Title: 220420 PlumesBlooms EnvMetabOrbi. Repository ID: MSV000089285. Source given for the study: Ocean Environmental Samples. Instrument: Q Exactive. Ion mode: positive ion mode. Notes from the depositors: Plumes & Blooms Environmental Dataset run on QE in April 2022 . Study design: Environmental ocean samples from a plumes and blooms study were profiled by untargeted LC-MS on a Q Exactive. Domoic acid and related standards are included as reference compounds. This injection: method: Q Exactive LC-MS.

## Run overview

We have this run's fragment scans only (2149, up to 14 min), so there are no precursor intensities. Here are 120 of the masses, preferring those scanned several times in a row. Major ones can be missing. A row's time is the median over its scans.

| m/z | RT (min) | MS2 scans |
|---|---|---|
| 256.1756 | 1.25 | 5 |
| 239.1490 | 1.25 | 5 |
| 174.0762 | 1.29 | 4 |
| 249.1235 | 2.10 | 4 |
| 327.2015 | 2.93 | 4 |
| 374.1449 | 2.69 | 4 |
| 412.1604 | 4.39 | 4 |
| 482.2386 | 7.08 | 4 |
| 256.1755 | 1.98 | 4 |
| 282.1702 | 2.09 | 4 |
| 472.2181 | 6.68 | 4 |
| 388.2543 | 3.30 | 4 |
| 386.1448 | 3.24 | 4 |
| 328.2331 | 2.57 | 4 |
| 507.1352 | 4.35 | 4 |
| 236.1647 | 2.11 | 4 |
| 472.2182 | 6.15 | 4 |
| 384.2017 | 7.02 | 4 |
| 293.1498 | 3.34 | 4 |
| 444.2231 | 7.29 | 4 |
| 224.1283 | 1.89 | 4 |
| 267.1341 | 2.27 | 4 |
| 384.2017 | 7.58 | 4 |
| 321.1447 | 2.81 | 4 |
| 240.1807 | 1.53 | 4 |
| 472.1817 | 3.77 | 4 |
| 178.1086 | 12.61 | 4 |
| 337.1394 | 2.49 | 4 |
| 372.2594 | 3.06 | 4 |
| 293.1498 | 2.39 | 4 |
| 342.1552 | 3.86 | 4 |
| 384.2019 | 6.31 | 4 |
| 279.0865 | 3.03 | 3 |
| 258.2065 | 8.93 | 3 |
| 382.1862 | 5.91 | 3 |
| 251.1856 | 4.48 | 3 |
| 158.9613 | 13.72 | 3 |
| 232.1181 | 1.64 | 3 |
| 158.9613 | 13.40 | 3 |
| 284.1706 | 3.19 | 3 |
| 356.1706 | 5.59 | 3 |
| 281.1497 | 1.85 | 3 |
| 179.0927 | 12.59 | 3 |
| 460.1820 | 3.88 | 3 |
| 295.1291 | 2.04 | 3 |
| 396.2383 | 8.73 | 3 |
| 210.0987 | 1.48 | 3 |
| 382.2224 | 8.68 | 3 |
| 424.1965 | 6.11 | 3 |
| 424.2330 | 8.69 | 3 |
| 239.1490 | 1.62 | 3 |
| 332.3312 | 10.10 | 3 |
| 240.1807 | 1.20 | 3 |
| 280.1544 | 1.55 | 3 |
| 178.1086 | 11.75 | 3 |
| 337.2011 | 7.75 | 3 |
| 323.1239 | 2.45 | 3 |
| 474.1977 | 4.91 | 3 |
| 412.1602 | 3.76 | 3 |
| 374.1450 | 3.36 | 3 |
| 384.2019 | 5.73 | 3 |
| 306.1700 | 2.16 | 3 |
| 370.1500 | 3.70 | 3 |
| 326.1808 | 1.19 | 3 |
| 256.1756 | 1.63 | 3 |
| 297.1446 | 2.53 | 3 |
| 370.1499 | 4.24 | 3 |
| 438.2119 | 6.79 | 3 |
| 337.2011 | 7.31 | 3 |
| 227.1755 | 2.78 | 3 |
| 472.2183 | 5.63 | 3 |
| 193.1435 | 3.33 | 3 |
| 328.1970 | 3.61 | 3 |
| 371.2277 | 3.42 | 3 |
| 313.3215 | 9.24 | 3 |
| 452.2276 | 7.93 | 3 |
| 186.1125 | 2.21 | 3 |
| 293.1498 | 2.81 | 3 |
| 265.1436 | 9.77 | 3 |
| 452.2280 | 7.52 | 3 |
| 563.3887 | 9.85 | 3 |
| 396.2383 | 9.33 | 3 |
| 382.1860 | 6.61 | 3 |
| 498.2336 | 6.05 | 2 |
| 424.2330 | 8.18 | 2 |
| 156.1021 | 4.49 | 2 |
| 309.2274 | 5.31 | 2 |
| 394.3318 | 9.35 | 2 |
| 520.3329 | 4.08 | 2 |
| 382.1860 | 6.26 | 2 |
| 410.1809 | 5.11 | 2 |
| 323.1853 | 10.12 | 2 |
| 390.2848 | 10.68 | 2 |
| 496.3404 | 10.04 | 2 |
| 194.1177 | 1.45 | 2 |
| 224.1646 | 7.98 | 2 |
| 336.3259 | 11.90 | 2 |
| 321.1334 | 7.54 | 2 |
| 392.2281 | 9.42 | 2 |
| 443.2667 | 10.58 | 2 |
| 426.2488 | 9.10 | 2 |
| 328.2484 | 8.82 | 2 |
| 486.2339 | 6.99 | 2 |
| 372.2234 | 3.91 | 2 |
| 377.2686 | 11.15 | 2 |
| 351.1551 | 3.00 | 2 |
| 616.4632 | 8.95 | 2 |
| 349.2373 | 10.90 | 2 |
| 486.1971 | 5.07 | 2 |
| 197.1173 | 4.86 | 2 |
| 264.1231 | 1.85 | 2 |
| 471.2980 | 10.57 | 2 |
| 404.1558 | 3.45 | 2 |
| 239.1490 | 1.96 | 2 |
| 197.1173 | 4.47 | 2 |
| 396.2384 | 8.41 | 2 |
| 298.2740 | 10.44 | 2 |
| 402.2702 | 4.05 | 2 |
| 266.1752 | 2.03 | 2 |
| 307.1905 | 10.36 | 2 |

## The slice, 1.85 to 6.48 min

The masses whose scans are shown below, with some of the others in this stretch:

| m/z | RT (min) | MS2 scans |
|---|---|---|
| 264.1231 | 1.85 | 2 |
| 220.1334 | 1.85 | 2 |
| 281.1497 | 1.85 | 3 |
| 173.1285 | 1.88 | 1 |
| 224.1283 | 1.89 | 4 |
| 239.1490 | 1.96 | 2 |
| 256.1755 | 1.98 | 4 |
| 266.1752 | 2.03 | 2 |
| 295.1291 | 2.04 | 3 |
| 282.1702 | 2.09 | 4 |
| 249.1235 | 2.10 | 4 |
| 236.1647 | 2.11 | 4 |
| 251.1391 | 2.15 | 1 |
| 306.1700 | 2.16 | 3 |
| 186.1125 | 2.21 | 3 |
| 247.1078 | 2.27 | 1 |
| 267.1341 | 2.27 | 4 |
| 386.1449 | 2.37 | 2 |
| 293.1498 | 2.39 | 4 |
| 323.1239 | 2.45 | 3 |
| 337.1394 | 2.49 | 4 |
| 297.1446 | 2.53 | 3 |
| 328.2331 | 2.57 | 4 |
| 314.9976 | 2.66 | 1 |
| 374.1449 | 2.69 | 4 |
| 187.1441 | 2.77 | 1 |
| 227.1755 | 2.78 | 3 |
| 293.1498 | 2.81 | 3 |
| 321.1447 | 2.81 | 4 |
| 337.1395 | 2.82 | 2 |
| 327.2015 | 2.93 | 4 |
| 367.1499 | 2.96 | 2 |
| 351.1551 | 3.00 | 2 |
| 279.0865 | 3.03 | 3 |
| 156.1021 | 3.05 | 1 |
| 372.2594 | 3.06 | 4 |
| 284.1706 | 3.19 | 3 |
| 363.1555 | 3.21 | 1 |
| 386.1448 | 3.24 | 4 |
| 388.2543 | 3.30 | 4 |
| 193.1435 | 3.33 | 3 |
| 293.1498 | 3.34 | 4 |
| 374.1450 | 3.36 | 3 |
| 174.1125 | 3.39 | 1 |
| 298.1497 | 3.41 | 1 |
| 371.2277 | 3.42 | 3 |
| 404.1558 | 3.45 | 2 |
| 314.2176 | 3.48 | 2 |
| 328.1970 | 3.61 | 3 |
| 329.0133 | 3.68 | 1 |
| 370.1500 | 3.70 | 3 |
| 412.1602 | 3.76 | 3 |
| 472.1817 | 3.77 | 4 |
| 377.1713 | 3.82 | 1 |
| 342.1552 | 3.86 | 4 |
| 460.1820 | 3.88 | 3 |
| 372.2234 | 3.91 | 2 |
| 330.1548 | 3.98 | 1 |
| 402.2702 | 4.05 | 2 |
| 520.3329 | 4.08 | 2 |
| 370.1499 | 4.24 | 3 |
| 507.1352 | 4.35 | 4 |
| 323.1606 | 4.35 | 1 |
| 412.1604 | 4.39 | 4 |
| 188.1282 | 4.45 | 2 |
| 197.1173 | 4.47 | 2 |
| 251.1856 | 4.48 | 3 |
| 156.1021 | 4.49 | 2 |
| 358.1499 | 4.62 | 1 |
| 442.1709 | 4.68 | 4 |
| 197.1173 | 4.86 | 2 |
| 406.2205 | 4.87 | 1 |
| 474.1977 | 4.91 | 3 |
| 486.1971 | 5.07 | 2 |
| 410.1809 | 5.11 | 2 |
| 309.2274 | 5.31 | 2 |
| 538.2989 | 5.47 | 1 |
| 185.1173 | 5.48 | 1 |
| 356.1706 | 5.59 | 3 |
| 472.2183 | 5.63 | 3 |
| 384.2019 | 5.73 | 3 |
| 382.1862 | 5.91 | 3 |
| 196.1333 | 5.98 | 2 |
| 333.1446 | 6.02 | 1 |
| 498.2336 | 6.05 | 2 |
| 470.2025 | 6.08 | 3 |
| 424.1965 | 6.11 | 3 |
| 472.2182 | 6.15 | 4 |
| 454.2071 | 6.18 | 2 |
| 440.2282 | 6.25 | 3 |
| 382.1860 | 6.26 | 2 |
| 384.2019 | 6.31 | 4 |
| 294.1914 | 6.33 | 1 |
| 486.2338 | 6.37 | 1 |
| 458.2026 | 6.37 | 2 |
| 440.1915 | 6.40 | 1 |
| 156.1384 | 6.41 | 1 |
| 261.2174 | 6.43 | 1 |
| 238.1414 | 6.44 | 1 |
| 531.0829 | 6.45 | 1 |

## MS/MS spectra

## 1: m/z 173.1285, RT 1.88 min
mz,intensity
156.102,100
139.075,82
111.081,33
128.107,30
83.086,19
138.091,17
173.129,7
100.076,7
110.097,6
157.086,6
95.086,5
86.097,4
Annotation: The ion is C8H17N2O2+.
Peak assignments: m/z 173.129 C8H17N2O2+ precursor; m/z 156.102 C8H14NO2+ (NH3 lost); m/z 138.091 C8H12NO+ (H2O + NH3 lost); m/z 128.107 C7H14NO+ (CH3NO lost); m/z 111.081 C7H11O+ (CH6N2O lost); m/z 110.097 C7H12N+ (CH5NO2 lost); m/z 100.076 C5H10NO+ (C3H7NO lost); m/z 95.086 C7H11+ (CH6N2O2 lost); m/z 86.097 C5H12N+ (C3H5NO2 lost); m/z 83.086 C6H11+ (C2H6N2O2 lost)
Ranked candidates: Octanediamide, NC(=O)CCCCCCC(N)=O as [M+H]+ 9%; Bemegride, CCC1(C)CC(=O)NC(=O)C1 as [M+NH4]+ 5%; something else 86%

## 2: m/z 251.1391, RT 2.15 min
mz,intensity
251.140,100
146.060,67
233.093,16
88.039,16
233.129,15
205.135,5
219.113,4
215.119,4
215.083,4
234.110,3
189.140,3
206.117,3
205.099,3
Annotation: The ion is C13H19N2O3+.
Peak assignments: m/z 251.140 C13H19N2O3+ precursor; m/z 233.129 C13H17N2O2+ (H2O lost); m/z 219.113 C12H15N2O2+ (CH4O lost); m/z 215.119 C13H15N2O+ (2 H2O lost); m/z 206.117 C12H16NO2+ (CH3NO lost); m/z 205.135 C12H17N2O+ (CH2O2 lost); m/z 189.140 C12H17N2+ (CH2O3 lost); m/z 146.060 C9H8NO+ (C4H11NO2 lost); m/z 88.039 C3H6NO2+ (C10H13NO lost)

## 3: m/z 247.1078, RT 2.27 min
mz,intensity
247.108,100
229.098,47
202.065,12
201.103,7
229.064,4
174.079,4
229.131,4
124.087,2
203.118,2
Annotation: The ion is C13H15N2O3+.
Peak assignments: m/z 247.108 C13H15N2O3+ precursor; m/z 229.098 C13H13N2O2+ (H2O lost); m/z 203.118 C12H15N2O+ (CO2 lost); m/z 201.103 C12H13N2O+ (CH2O2 lost)

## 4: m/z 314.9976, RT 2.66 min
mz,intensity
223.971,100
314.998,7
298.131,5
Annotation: The ion is C11H12BrN2O4+.
Peak assignments: m/z 314.998 C11H12BrN2O4+ precursor; m/z 223.971 C9H7BrNO+ (C2H5NO3 lost)

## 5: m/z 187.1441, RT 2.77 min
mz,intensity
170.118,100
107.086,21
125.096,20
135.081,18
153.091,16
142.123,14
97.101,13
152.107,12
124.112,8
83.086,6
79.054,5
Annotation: The ion is C9H19N2O2+.
Peak assignments: m/z 170.118 C9H16NO2+ (NH3 lost); m/z 152.107 C9H14NO+ (H2O + NH3 lost); m/z 142.123 C8H16NO+ (CH3NO lost); m/z 125.096 C8H13O+ (CH6N2O lost); m/z 124.112 C8H14N+ (CH5NO2 lost); m/z 107.086 C8H11+; m/z 97.101 C7H13+ (C2H6N2O2 lost); m/z 83.086 C6H11+ (C3H8N2O2 lost); m/z 79.054 C6H7+
Ranked candidates for C9H18N2O2 [M+H]+: nonanediamide, NC(=O)CCCCCCCC(N)=O 37%; something else 63%

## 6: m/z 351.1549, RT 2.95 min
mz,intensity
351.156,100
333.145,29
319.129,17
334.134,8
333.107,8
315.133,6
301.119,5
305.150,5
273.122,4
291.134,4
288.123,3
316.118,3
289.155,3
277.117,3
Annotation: Ion formula probably C17H23N2O6+.
Peak assignments: m/z 351.156 C17H23N2O6+ precursor; m/z 333.145 C17H21N2O5+ (H2O lost); m/z 319.129 C16H19N2O5+ (CH4O lost); m/z 316.118 C17H18NO5+ (H2O + NH3 lost); m/z 305.150 C16H21N2O4+ (CH2O2 lost); m/z 301.119 C16H17N2O4+; m/z 291.134 C15H19N2O4+ (C2H4O2 lost); m/z 289.155 C16H21N2O3+ (CH2O3 lost); m/z 288.123 C16H18NO4+ (CH5NO2 lost)

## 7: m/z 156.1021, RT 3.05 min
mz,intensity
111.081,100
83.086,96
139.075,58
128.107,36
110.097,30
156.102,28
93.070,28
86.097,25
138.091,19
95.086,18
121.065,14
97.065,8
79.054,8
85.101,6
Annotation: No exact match. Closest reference: Norepinephrine, NCC(O)c1ccc(O)c(O)c1 ([M+H-H2O]+ 152.0706), shifted by +4.0313 (+H4). That gives C8H14NO2+. The link is tentative.
Peak assignments: m/z 156.102 C8H14NO2+ precursor; m/z 139.075 C8H11O2+ (NH3 lost); m/z 138.091 C8H12NO+ (H2O lost); m/z 128.107 C7H14NO+ (CO lost); m/z 111.081 C7H11O+ (CH3NO lost); m/z 110.097 C7H12N+ (CH2O2 lost); m/z 97.065 C6H9O+ (C2H5NO lost); m/z 95.086 C7H11+ (CH3NO2 lost); m/z 93.070 C7H9+ (CH5NO2 lost); m/z 85.101 C6H13+ (C2HNO2 lost); m/z 83.086 C6H11+ (C2H3NO2 lost); m/z 79.054 C6H7+ (C2H7NO2 lost)

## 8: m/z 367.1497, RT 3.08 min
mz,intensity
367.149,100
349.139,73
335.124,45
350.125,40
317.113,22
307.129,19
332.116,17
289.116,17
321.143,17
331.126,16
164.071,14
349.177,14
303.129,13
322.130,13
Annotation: The ion is C17H23N2O7+.
Peak assignments: m/z 367.149 C17H23N2O7+ precursor; m/z 350.125 C17H20NO7+ (NH3 lost); m/z 349.139 C17H21N2O6+ (H2O lost); m/z 335.124 C16H19N2O6+ (CH4O lost); m/z 317.113 C16H17N2O5+; m/z 307.129 C15H19N2O5+ (C2H4O2 lost); m/z 289.116 C12H19NO7+•; m/z 164.071 C9H10NO2+

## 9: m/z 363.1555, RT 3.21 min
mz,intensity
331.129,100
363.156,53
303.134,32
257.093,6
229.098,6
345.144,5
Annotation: C18H23N2O6+; most likely C18H22N2O6 as [M+H]+. No structure assigned.
Peak assignments: m/z 363.156 C18H23N2O6+ precursor; m/z 345.144 C18H21N2O5+ (H2O lost); m/z 331.129 C17H19N2O5+ (CH4O lost); m/z 303.134 C16H19N2O4+ (C2H4O2 lost); m/z 257.093 C14H13N2O3+ (C4H10O3 lost); m/z 229.098 C13H13N2O2+ (C5H10O4 lost)

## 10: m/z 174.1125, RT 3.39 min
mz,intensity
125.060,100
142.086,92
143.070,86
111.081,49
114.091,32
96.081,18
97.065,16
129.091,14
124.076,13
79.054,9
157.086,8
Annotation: C8H16NO3+; most likely C8H15NO3 as [M+H]+. No structure assigned.
Peak assignments: m/z 157.086 C8H13O3+ (NH3 lost); m/z 143.070 C7H11O3+ (CH5N lost); m/z 142.086 C7H12NO2+ (CH4O lost); m/z 129.091 C7H13O2+ (CH3NO lost); m/z 125.060 C7H9O2+; m/z 124.076 C7H10NO+; m/z 114.091 C6H12NO+ (C2H4O2 lost); m/z 111.081 C7H11O+ (CH5NO2 lost); m/z 97.065 C6H9O+ (C2H7NO2 lost); m/z 96.081 C6H10N+ (C2H6O3 lost); m/z 79.054 C6H7+

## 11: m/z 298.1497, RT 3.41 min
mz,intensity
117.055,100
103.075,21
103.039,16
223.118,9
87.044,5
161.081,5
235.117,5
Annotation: The ion is C11H24NO8+. Class: Carboxylic acids and derivatives.
Peak assignments: m/z 235.117 C10H19O6+ (CH5NO2 lost); m/z 223.118 C9H19O6+ (C2H5NO2 lost); m/z 161.081 C7H13O4+ (C4H11NO4 lost); m/z 117.055 C5H9O3+ (C6H15NO5 lost); m/z 103.075 C5H11O2+ (C6H13NO6 lost); m/z 103.039 C4H7O3+ (C7H17NO5 lost); m/z 87.044 C4H7O2+

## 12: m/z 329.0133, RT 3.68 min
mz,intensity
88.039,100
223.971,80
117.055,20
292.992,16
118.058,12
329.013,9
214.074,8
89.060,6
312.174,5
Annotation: C12H14BrN2O4+; most likely C12H13BrN2O4 as [M+H]+. No structure assigned. Class: Carboxylic acids and derivatives.
Peak assignments: m/z 329.013 C12H14BrN2O4+ precursor; m/z 292.992 C12H10BrN2O2+ (2 H2O lost); m/z 223.971 C9H7BrNO+ (C3H7NO3 lost); m/z 117.055 C5H9O3+; m/z 89.060 C4H9O2+; m/z 88.039 C3H6NO2+

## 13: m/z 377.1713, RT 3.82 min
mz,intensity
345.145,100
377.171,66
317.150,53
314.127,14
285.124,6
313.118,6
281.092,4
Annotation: C19H25N2O6+; most likely C19H24N2O6 as [M+H]+. No structure assigned.
Peak assignments: m/z 377.171 C19H25N2O6+ precursor; m/z 345.145 C18H21N2O5+ (CH4O lost); m/z 317.150 C17H21N2O4+ (C2H4O2 lost); m/z 314.127 C17H18N2O4+•; m/z 313.118 C17H17N2O4+; m/z 285.124 C16H17N2O3+ (C3H8O3 lost); m/z 281.092 C16H13N2O3+

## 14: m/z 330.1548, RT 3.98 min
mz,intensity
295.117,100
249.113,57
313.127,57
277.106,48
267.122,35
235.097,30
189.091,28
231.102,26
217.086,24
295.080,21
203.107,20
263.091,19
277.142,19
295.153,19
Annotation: C15H24NO7+; most likely C15H20O7 as [M+NH4]+. No structure assigned.
Peak assignments: m/z 277.106 C15H17O5+ (2 H2O + NH3 lost); m/z 267.122 C14H19O5+ (CH5NO2 lost); m/z 263.091 C14H15O5+; m/z 249.113 C14H17O4+; m/z 235.097 C13H15O4+; m/z 231.102 C14H15O3+; m/z 217.086 C13H13O3+; m/z 203.107 C13H15O2+; m/z 189.091 C12H13O2+

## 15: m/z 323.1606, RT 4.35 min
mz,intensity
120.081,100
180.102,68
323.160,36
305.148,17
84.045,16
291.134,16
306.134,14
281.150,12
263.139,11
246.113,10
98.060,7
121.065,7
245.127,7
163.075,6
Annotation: C16H23N2O5+; most likely C16H22N2O5 as [M+H]+. No structure assigned. Class: Carboxylic acids and derivatives.
Peak assignments: m/z 323.160 C16H23N2O5+ precursor; m/z 306.134 C16H20NO5+ (NH3 lost); m/z 291.134 C15H19N2O4+ (CH4O lost); m/z 281.150 C14H21N2O4+ (C2H2O lost); m/z 263.139 C14H19N2O3+ (C2H4O2 lost); m/z 246.113 C14H16NO3+ (C2H7NO2 lost); m/z 180.102 C10H14NO2+ (C6H9NO3 lost); m/z 163.075 C10H11O2+ (C6H12N2O3 lost); m/z 121.065 C8H9O+; m/z 120.081 C8H10N+; m/z 98.060 C5H8NO+; m/z 84.045 C4H6NO+
Ranked candidates for C16H22N2O5 [M+H]+: COC(=O)C(N)CCC(=O)NC(Cc1ccccc1)C(=O)OC (in silico) 19%; something else 81%

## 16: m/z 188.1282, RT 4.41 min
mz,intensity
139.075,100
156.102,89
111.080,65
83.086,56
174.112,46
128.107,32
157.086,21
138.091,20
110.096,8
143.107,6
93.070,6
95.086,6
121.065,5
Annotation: C9H18NO3+; most likely C9H17NO3 as [M+H]+. No structure assigned. Class: Fatty Acyls.
Peak assignments: m/z 174.112 C8H16NO3+ (CH2 lost); m/z 157.086 C8H13O3+ (CH5N lost); m/z 156.102 C8H14NO2+ (CH4O lost); m/z 143.107 C8H15O2+ (CH3NO lost); m/z 139.075 C8H11O2+; m/z 138.091 C8H12NO+; m/z 128.107 C7H14NO+ (C2H4O2 lost); m/z 121.065 C8H9O+; m/z 111.080 C7H11O+ (C2H7NO2 lost); m/z 110.096 C7H12N+ (C2H6O3 lost); m/z 95.086 C7H11+ (C2H7NO3 lost); m/z 93.070 C7H9+; m/z 83.086 C6H11+ (C3H7NO3 lost)
Ranked candidates for C9H17NO3 [M+H]+: methyl 8-amino-8-oxooctanoate, COC(=O)CCCCCCC(N)=O 35%; 9-amino-9-oxononanoic acid, NC(=O)CCCCCCCC(=O)O 4%; something else 61%

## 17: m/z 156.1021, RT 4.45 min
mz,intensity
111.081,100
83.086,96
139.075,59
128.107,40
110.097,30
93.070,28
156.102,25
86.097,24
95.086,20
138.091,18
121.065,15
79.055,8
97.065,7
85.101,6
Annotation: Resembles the [M+H-H2O]+ spectrum of Norepinephrine (NCC(O)c1ccc(O)c(O)c1, m/z 152.0706); the precursor differs by +H4. That gives C8H14NO2+. The link is tentative.
Peak assignments: m/z 156.102 C8H14NO2+ precursor; m/z 139.075 C8H11O2+ (NH3 lost); m/z 138.091 C8H12NO+ (H2O lost); m/z 128.107 C7H14NO+ (CO lost); m/z 111.081 C7H11O+ (CH3NO lost); m/z 110.097 C7H12N+ (CH2O2 lost); m/z 97.065 C6H9O+ (C2H5NO lost); m/z 95.086 C7H11+ (CH3NO2 lost); m/z 93.070 C7H9+ (CH5NO2 lost); m/z 85.101 C6H13+ (C2HNO2 lost); m/z 83.086 C6H11+ (C2H3NO2 lost); m/z 79.055 C6H7+ (C2H7NO2 lost)

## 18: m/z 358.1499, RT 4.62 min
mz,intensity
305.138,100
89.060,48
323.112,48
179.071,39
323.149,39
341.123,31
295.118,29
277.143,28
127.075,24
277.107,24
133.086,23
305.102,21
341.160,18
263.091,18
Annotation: C16H24NO8+; most likely C16H20O8 as [M+NH4]+. No structure assigned.
Peak assignments: m/z 341.123 C16H21O8+ (NH3 lost); m/z 323.112 C16H19O7+ (H2O + NH3 lost); m/z 305.102 C16H17O6+ (2 H2O + NH3 lost); m/z 295.118 C15H19O6+ (CH5NO2 lost); m/z 277.107 C15H17O5+; m/z 263.091 C14H15O5+; m/z 179.071 C10H11O3+ (C6H13NO5 lost); m/z 133.086 C6H13O3+; m/z 127.075 C7H11O2+; m/z 89.060 C4H9O2+

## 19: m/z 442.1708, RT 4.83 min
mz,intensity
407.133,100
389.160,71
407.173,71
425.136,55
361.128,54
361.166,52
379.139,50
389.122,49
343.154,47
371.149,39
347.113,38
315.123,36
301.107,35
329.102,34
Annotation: C20H28NO10+; most likely C20H24O10 as [M+NH4]+. No structure assigned.
Peak assignments: m/z 407.133 C20H23O9+ (H2O + NH3 lost); m/z 379.139 C19H23O8+ (CH5NO2 lost); m/z 361.128 C19H21O7+; m/z 347.113 C18H19O7+; m/z 329.102 C18H17O6+; m/z 315.123 C18H19O5+; m/z 301.107 C17H17O5+

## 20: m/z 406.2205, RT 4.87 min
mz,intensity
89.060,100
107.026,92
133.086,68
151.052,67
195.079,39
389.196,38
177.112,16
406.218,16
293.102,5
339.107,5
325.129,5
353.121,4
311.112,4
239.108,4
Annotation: C16H37ClNO8+; most likely C16H33ClO8 as [M+NH4]+. No structure assigned. Class: Organooxygen compounds.
Peak assignments: m/z 406.218 C16H37ClNO8+ precursor; m/z 195.079 C8H16ClO3+; m/z 177.112 C8H17O4+; m/z 151.052 C6H12ClO2+; m/z 133.086 C6H13O3+; m/z 107.026 C4H8ClO+; m/z 89.060 C4H9O2+
Ranked candidates for C16H33ClO8 [M+NH4]+: OCCOCCOCCOCCOCCOCCOCCOCCCl 47%; something else 53%

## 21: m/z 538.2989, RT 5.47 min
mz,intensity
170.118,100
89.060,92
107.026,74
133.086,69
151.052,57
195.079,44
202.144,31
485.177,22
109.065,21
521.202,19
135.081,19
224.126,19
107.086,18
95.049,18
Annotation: The ion is C22H49ClNO11+. Class: Organooxygen compounds. A better scan would help confirm this.
Peak assignments: m/z 202.144 C10H20NO3+; m/z 195.079 C8H16ClO3+; m/z 170.118 C9H16NO2+; m/z 151.052 C6H12ClO2+; m/z 135.081 C9H11O+; m/z 133.086 C6H13O3+; m/z 109.065 C7H9O+; m/z 107.086 C8H11+; m/z 107.026 C4H8ClO+; m/z 95.049 C6H7O+; m/z 89.060 C4H9O2+

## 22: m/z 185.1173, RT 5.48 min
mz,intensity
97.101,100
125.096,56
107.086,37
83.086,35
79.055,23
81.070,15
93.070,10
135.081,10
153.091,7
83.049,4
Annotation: Tentatively COC(=O)CCCCCCCC(=O)O (C10H18O4, [M+H-H2O]+).
Peak assignments: m/z 153.091 C9H13O2+ (CH4O lost); m/z 135.081 C9H11O+; m/z 125.096 C8H13O+ (C2H4O2 lost); m/z 107.086 C8H11+ (C2H6O3 lost); m/z 97.101 C7H13+ (C3H4O3 lost); m/z 93.070 C7H9+ (C3H8O3 lost); m/z 83.086 C6H11+ (C4H6O3 lost); m/z 83.049 C5H7O+ (C5H10O2 lost); m/z 81.070 C6H9+ (C4H8O3 lost); m/z 79.055 C6H7+ (C4H10O3 lost)
Ranked candidates for C10H18O4 [M+H-H2O]+: COC(=O)CCCCCCCC(=O)O 60%; Sebacic acid, O=C(O)CCCCCCCCC(=O)O 6%; something else 34%

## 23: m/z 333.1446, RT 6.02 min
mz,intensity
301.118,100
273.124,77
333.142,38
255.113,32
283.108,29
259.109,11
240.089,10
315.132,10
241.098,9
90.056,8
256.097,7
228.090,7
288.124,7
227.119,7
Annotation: C17H21N2O5+; most likely C17H20N2O5 as [M+H]+. No structure assigned.
Peak assignments: m/z 333.142 C17H21N2O5+ precursor; m/z 301.118 C16H17N2O4+ (CH4O lost); m/z 288.124 C16H18NO4+ (CH3NO lost); m/z 283.108 C16H15N2O3+; m/z 273.124 C15H17N2O3+ (C2H4O2 lost); m/z 259.109 C14H15N2O3+ (C3H6O2 lost); m/z 256.097 C15H14NO3+ (C2H7NO2 lost); m/z 255.113 C15H15N2O2+ (C2H6O3 lost); m/z 241.098 C14H13N2O2+ (C3H8O3 lost); m/z 240.089 C14H12N2O2+•; m/z 227.119 C14H15N2O+ (C3H6O4 lost)

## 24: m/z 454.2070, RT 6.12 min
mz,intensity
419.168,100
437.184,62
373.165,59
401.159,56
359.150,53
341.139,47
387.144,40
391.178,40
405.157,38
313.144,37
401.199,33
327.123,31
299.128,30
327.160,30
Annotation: C22H32NO9+; most likely C22H28O9 as [M+NH4]+. No structure assigned.
Peak assignments: m/z 401.159 C22H25O7+ (2 H2O + NH3 lost); m/z 387.144 C21H23O7+; m/z 373.165 C21H25O6+; m/z 359.150 C20H23O6+; m/z 341.139 C20H21O5+; m/z 327.160 C20H23O4+; m/z 327.123 C19H19O5+; m/z 313.144 C19H21O4+

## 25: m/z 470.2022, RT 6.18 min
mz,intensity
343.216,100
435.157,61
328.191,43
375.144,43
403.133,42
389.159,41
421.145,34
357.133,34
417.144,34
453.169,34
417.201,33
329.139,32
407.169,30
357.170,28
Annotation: Ion formula probably C22H32NO10+.
Peak assignments: m/z 417.201 C19H31NO9+•; m/z 407.169 C21H27O8+ (CH5NO2 lost); m/z 389.159 C21H25O7+; m/z 375.144 C20H23O7+; m/z 357.170 C21H25O5+; m/z 357.133 C20H21O6+; m/z 329.139 C19H21O5+; m/z 328.191 C20H26NO3+ (C2H6O7 lost)

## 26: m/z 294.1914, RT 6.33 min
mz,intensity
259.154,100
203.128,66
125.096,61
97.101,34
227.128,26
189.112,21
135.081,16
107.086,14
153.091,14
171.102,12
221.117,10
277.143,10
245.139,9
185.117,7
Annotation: C13H28NO6+; most likely C13H24O6 as [M+NH4]+. No structure assigned.
Peak assignments: m/z 259.154 C13H23O5+ (H2O + NH3 lost); m/z 245.139 C12H21O5+; m/z 227.128 C12H19O4+; m/z 203.128 C10H19O4+ (C3H9NO2 lost); m/z 189.112 C9H17O4+ (C4H11NO2 lost); m/z 185.117 C10H17O3+; m/z 153.091 C9H13O2+; m/z 135.081 C9H11O+; m/z 125.096 C8H13O+; m/z 107.086 C8H11+; m/z 97.101 C7H13+ (C6H15NO6 lost)
Ranked candidates for C13H24O6 [M+NH4]+: 9-O-(2,3-dihydroxypropyl) 1-O-methyl nonanedioate, COC(=O)CCCCCCCC(=O)OCC(O)CO (in silico) 9%; COC(=O)CCCCCCCC(=O)OC(CO)CO (in silico) 3%; something else 88%

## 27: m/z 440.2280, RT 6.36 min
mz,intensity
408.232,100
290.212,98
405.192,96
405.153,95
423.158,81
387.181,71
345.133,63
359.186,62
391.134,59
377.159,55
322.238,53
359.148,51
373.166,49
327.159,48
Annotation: The ion is C22H34NO8+.
Peak assignments: m/z 405.192 C22H29O7+ (H2O + NH3 lost); m/z 387.181 C22H27O6+ (2 H2O + NH3 lost); m/z 377.159 C20H25O7+; m/z 373.166 C21H25O6+; m/z 359.186 C21H27O5+; m/z 359.148 C20H23O6+; m/z 345.133 C19H21O6+; m/z 327.159 C20H23O4+; m/z 322.238 C19H32NO3+ (C3H2O5 lost); m/z 290.212 C18H28NO2+ (C4H6O6 lost)

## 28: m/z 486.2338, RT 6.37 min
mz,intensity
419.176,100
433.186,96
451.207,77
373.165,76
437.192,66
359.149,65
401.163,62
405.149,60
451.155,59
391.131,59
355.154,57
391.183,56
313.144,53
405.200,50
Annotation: The ion is C23H36NO10+.

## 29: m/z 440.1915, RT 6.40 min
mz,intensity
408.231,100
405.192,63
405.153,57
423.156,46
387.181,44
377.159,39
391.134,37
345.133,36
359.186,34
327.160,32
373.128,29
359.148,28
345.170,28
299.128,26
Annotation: C21H30NO9+; most likely C21H26O9 as [M+NH4]+. No structure assigned.
Peak assignments: m/z 377.159 C20H25O7+ (CH5NO2 lost); m/z 373.128 C20H21O7+; m/z 359.148 C20H23O6+; m/z 345.170 C20H25O5+ (CH5NO4 lost); m/z 345.133 C19H21O6+; m/z 327.160 C20H23O4+; m/z 299.128 C18H19O4+

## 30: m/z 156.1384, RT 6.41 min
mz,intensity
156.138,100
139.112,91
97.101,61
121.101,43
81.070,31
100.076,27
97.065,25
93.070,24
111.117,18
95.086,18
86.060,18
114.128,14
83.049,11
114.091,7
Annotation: The ion is C9H18NO+.
Peak assignments: m/z 156.138 C9H18NO+ precursor; m/z 139.112 C9H15O+ (NH3 lost); m/z 121.101 C9H13+ (H2O + NH3 lost); m/z 114.128 C7H16N+ (C2H2O lost); m/z 114.091 C6H12NO+ (C3H6 lost); m/z 111.117 C8H15+ (CH3NO lost); m/z 100.076 C5H10NO+ (C4H8 lost); m/z 97.101 C7H13+ (C2H5NO lost); m/z 97.065 C6H9O+ (C3H9N lost); m/z 95.086 C7H11+ (C2H7NO lost); m/z 93.070 C7H9+; m/z 86.060 C4H8NO+ (C5H10 lost); m/z 83.049 C5H7O+ (C4H11N lost); m/z 81.070 C6H9+ (C3H9NO lost)

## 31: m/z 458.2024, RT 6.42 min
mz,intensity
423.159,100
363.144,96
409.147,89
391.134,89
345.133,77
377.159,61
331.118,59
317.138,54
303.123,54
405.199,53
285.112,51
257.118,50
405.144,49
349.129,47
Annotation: The ion is C21H32NO10+.
Peak assignments: m/z 405.199 C18H31NO9+•; m/z 377.159 C20H25O7+; m/z 363.144 C19H23O7+; m/z 349.129 C18H21O7+; m/z 345.133 C19H21O6+; m/z 331.118 C18H19O6+; m/z 317.138 C18H21O5+

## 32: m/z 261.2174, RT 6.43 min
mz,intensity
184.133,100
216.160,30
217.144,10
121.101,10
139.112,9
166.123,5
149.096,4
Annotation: Losses from the precursor: C2H7N to 216.160. Low-mass fragments fit 139.112 C9H15O+. Formula candidates: C13H29N2O3+ 0.35. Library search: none.

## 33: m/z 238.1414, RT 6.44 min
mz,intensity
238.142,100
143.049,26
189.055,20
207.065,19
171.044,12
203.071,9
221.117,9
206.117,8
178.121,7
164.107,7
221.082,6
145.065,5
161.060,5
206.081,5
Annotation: The ion is C11H21NNaO3+. Another ion of the same compound would help confirm this.

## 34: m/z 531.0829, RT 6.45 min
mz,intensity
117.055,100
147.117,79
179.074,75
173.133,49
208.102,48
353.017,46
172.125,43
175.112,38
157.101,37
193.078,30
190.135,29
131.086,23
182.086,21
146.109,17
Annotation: Low-mass fragments fit 173.133 C13H17+, 157.101 C12H13+, 147.117 C11H15+, 131.086 C10H11+, 117.055 C5H9O3+. No formula scored well. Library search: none.

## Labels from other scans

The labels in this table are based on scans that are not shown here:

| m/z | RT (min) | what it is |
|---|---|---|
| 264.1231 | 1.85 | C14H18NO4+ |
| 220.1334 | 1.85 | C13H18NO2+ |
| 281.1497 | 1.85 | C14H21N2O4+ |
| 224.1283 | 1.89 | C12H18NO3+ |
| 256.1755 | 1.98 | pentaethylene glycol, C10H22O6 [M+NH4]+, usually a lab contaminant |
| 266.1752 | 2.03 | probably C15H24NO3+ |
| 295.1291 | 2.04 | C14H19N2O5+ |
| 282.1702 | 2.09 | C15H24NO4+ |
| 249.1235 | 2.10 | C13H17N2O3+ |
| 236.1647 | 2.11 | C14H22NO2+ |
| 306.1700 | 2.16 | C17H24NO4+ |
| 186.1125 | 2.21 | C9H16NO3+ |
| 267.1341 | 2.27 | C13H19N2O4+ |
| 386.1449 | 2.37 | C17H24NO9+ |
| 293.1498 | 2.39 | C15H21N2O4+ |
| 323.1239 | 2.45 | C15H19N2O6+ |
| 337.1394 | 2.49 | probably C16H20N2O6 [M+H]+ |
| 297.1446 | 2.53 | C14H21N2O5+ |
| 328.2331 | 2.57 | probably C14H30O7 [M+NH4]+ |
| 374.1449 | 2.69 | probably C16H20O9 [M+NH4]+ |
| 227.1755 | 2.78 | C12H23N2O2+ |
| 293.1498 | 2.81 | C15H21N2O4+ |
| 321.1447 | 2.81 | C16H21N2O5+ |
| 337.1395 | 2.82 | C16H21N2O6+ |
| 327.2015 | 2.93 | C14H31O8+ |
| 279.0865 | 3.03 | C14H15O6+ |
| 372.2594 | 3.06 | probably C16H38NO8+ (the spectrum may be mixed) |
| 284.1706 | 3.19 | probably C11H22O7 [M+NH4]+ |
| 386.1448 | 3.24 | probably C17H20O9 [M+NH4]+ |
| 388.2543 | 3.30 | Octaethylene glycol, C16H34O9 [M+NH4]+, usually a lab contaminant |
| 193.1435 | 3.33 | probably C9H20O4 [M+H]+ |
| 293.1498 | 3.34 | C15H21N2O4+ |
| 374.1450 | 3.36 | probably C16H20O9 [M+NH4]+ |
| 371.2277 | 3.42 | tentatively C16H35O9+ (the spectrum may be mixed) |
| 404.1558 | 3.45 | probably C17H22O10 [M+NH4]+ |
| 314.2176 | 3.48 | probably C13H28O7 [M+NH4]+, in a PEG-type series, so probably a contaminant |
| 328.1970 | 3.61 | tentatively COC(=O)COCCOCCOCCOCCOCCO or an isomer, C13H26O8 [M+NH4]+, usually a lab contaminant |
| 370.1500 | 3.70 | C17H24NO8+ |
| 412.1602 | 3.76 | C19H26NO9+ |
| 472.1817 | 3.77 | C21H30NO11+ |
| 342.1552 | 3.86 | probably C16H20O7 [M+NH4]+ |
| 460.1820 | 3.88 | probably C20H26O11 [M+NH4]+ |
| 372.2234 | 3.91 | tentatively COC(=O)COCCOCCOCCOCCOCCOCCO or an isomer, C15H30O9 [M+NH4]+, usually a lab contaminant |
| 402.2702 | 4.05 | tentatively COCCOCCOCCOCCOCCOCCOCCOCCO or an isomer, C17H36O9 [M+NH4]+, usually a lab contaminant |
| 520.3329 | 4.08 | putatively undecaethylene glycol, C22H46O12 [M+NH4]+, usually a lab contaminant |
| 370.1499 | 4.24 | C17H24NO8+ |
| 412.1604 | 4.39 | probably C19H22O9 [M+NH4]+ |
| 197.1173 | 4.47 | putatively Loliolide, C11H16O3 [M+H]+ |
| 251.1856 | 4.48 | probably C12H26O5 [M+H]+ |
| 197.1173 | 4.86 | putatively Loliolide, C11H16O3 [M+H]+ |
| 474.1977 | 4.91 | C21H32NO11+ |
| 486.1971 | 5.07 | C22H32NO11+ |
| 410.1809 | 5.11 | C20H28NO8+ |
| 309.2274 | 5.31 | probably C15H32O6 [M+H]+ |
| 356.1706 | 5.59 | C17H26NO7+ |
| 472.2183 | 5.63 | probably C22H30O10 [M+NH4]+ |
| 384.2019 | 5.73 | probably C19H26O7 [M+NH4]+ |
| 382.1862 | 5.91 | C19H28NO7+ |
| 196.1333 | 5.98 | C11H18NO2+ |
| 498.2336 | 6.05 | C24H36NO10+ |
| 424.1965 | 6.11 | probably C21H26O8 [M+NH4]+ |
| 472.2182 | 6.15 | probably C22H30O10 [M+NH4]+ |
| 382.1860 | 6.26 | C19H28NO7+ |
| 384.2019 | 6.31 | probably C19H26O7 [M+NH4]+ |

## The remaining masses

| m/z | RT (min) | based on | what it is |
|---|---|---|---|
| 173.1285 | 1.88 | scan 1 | C8H17N2O2+ |
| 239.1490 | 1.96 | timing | probably [M+H]+ of the molecule that gives 256.1755 (pentaethylene glycol), usually a lab contaminant |
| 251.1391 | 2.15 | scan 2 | C13H19N2O3+ |
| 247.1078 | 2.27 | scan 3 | C13H15N2O3+ |
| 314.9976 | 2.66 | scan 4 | C11H12BrN2O4+ |
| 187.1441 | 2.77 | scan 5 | C9H19N2O2+ |
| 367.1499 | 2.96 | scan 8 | C17H23N2O7+ |
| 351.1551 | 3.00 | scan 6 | tentatively C17H23N2O6+ |
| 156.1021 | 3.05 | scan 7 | C8H14NO2+ |
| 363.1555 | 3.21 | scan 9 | probably C18H22N2O6 [M+H]+ |
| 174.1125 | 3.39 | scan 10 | probably C8H15NO3 [M+H]+ |
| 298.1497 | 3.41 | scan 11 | C11H24NO8+ |
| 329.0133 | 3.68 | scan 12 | probably C12H13BrN2O4 [M+H]+ |
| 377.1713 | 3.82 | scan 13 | probably C19H24N2O6 [M+H]+ |
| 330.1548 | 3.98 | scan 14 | probably C15H20O7 [M+NH4]+ |
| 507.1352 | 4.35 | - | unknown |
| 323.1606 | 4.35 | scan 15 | probably C16H22N2O5 [M+H]+ |
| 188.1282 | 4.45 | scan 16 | probably C9H17NO3 [M+H]+ |
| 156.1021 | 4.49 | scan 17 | C8H14NO2+ |
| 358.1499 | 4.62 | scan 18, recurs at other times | probably C16H20O8 [M+NH4]+ (perhaps background, or a peak's tail) |
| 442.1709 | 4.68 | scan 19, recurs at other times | probably C20H24O10 [M+NH4]+ (perhaps background, or a peak's tail) |
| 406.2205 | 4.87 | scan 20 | probably C16H33ClO8 [M+NH4]+, in a PEG-type series, so probably a contaminant |
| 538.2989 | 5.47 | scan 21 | probably C22H49ClNO11+, in a PEG-type series, so probably a contaminant |
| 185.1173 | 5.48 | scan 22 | tentatively COC(=O)CCCCCCCC(=O)O, C10H18O4 [M+H-H2O]+ |
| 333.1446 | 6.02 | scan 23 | probably C17H20N2O5 [M+H]+ |
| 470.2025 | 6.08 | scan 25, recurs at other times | tentatively C22H32NO10+ (perhaps background, or a peak's tail) |
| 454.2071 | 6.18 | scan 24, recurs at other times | probably C22H28O9 [M+NH4]+ (perhaps background, or a peak's tail) |
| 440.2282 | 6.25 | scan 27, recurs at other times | C22H34NO8+ (perhaps background, or a peak's tail) |
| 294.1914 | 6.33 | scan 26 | probably C13H24O6 [M+NH4]+ |
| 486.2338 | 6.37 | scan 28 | probably C23H36NO10+ |
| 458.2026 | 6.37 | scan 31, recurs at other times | C21H32NO10+ (perhaps background, or a peak's tail) |
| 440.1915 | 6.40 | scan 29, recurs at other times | probably C21H26O9 [M+NH4]+ (perhaps background, or a peak's tail) |
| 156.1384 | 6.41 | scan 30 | C9H18NO+ |
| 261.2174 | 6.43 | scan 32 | unknown |
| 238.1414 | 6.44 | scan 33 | probably C11H21NNaO3+ |
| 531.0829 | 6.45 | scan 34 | unknown |

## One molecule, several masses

- At 1.98 min, 2 masses probably come from one molecule, pentaethylene glycol (C10H22O6), usually a lab contaminant: 256.1755 [M+NH4]+ and 239.1490 [M+H]+.